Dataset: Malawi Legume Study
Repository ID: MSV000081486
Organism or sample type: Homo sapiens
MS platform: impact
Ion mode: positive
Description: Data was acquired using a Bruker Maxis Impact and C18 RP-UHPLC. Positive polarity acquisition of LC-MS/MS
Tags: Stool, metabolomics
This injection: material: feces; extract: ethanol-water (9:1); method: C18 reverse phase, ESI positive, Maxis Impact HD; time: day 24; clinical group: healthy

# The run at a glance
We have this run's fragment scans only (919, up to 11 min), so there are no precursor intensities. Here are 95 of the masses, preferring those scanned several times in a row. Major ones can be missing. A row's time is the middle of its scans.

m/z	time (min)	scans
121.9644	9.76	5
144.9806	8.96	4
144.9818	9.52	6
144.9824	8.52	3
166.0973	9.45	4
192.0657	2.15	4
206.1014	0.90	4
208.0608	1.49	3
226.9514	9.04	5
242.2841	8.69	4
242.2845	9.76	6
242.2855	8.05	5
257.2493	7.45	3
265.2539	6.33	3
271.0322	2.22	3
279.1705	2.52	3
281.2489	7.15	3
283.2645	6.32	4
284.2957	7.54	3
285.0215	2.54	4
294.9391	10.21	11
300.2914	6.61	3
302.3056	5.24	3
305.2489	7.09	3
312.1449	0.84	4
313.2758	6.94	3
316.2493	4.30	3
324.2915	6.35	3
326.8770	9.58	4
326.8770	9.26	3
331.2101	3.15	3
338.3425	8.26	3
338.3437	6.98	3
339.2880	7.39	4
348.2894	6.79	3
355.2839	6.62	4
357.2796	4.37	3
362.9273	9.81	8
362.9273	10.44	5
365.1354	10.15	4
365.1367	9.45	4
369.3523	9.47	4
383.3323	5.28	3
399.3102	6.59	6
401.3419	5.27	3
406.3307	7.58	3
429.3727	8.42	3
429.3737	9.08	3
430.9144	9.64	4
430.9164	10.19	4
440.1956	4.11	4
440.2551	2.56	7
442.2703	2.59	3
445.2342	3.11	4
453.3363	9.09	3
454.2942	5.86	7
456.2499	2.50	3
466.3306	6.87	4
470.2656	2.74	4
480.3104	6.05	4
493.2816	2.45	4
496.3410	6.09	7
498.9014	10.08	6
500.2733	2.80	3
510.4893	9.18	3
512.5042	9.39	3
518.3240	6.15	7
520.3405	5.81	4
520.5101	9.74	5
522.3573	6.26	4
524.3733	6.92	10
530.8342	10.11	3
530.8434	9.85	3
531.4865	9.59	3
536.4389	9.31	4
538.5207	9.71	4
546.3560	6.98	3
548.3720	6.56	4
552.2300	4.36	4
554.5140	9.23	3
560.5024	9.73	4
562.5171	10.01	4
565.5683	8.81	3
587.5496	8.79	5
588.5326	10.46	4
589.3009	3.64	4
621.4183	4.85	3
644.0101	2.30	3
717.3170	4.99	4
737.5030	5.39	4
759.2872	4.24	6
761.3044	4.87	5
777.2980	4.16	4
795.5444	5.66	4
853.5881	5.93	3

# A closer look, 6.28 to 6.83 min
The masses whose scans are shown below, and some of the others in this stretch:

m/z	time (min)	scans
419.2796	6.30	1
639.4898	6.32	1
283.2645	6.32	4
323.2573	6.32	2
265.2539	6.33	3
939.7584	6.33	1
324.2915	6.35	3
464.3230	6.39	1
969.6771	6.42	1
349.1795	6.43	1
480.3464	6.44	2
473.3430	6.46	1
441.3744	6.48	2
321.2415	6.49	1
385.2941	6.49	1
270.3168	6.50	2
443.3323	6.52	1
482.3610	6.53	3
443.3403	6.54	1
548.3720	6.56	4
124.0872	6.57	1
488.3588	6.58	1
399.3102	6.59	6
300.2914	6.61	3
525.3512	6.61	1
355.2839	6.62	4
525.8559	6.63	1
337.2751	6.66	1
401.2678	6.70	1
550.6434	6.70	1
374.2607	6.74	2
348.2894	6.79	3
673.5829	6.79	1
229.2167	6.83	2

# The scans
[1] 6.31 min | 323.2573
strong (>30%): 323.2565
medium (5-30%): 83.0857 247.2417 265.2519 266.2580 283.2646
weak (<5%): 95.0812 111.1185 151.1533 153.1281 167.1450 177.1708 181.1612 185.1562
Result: Best ion formula, uncertain: C20H35O3+.

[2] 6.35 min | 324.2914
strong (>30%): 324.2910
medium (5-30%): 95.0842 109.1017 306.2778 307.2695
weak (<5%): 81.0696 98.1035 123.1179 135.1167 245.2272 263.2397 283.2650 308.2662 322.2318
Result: Composition C20H38NO2+; not identified further. This scan alone may not settle the call.

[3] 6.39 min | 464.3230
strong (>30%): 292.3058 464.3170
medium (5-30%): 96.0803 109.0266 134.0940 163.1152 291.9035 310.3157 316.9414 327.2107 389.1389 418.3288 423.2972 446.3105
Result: Precursor loses H2O to 446.3105.

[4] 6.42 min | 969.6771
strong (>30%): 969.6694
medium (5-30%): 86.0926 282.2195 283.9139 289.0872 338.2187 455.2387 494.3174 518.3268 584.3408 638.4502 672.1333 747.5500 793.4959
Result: Best ion formula, uncertain: C48H98NaO17+. Another ion of the same compound would help confirm this.

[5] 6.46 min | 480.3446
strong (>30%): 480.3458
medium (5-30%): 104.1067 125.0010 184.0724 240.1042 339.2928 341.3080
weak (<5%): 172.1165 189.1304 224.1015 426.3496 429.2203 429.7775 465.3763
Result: C24H51NO6P+; most likely C24H50NO6P as [M+H]+. No structure assigned. Likely class: Glycerophospholipids.
Peaks: 480.3458 C24H51NO6P+ precursor; 341.3080 C21H41O3+; 184.0724 C5H15NO4P+; 125.0010 C2H6O4P+; 104.1067 C5H14NO+

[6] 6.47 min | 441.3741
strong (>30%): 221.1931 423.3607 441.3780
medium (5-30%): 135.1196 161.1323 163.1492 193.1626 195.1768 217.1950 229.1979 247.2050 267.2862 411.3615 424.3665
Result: Possibly a dimer of the ion at 221.1931. Precursor loses CH2O to 411.3615. Small ions: 163.1492 C12H19+, 161.1323 C12H17+.

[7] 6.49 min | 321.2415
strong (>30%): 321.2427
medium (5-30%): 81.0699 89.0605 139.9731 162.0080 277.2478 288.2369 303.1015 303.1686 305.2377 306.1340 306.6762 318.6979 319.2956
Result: Best ion formula, uncertain: C18H34NaO3+. This scan alone may not settle the call.

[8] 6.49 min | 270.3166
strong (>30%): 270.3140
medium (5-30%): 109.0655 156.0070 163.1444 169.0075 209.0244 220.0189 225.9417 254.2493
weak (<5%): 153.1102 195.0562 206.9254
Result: Best ion formula, uncertain: C18H40N+.

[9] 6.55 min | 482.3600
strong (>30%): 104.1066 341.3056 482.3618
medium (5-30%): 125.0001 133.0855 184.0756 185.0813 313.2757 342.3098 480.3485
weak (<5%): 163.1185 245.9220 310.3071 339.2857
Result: Likely the lipid LPC O-16:0 (C24H52NO6P, [M+H]+). This scan alone may not settle the call.
Peaks: 482.3618 C24H53NO6P+ precursor; 341.3056 C21H41O3+; 313.2757 C19H37O3+; 125.0001 C2H6O4P+; 104.1066 C5H14NO+

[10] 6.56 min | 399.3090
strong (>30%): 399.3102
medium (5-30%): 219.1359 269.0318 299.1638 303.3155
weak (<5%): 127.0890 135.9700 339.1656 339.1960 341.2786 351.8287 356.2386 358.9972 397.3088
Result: Composition C21H44NaO5+; not identified further. Another ion of the same compound would help confirm this.

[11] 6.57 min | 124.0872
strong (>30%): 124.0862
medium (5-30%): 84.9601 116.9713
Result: Best ion formula, uncertain: C6H10N3+. This scan alone may not settle the call.

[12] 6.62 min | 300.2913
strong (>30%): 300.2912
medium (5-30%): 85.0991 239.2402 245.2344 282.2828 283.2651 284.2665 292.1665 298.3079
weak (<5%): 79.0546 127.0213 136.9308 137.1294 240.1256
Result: Composition C18H38NO2+; not identified further.

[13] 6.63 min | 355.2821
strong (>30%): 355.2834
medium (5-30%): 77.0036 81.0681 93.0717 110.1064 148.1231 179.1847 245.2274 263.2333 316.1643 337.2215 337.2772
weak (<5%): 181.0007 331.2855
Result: Best ion formula, uncertain: C21H39O4+.

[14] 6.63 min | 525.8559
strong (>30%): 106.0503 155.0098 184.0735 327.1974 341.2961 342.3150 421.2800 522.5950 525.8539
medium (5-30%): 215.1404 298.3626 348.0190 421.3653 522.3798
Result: Small ions: 106.0503 C3H8NO3+.

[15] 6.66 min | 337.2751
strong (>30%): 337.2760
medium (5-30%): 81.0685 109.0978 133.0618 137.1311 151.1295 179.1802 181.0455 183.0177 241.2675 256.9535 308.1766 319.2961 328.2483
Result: Best ion formula, uncertain: C21H37O3+.

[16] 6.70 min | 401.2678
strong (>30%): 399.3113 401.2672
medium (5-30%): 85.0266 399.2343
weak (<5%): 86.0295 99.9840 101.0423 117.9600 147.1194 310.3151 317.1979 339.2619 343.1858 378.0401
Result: Composition C23H38NaO4+; not identified further. Another ion of the same compound would help confirm this.

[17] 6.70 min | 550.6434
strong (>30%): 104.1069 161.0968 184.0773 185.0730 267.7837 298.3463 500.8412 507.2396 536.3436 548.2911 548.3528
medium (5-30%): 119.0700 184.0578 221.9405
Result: Small ions: 119.0700 C5H11O3+, 104.1069 C5H14NO+.

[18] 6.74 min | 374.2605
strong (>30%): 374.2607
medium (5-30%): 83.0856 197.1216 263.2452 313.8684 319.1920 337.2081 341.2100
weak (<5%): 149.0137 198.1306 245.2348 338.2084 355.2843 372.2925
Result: Small ions: 83.0856 C6H11+.

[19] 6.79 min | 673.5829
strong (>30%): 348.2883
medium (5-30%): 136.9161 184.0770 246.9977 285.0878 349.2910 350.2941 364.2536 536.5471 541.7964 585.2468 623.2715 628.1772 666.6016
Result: Best ion formula, uncertain: C40H78N2NaO4+. This scan alone may not settle the call.

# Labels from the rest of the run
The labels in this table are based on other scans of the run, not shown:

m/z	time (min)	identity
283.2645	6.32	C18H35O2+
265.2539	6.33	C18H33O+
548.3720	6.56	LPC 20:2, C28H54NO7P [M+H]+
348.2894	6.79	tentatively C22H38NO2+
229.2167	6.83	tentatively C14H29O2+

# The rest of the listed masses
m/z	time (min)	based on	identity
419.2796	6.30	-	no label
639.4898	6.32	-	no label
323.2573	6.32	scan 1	tentatively C20H35O3+
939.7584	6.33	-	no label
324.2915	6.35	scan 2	probably C20H38NO2+
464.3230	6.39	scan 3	no label
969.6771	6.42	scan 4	tentatively C48H98NaO17+
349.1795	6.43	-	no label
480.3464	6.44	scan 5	probably C24H50NO6P [M+H]+
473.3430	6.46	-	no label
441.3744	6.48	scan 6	no label
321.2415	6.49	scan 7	tentatively C18H34NaO3+
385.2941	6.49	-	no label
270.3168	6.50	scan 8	tentatively C18H40N+
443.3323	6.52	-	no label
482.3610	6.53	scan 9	likely LPC O-16:0, C24H52NO6P [M+H]+
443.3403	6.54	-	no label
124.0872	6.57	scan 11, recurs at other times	tentatively C6H10N3+ (perhaps background, or a peak's tail)
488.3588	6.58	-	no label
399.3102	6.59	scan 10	probably C21H44NaO5+
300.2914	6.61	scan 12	probably C18H38NO2+
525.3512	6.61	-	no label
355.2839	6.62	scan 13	tentatively C21H39O4+
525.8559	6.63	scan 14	no label
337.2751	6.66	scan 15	tentatively C21H37O3+
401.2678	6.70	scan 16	probably C23H38NaO4+
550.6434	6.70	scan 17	no label
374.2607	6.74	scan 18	no label
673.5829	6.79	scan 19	tentatively C40H78N2NaO4+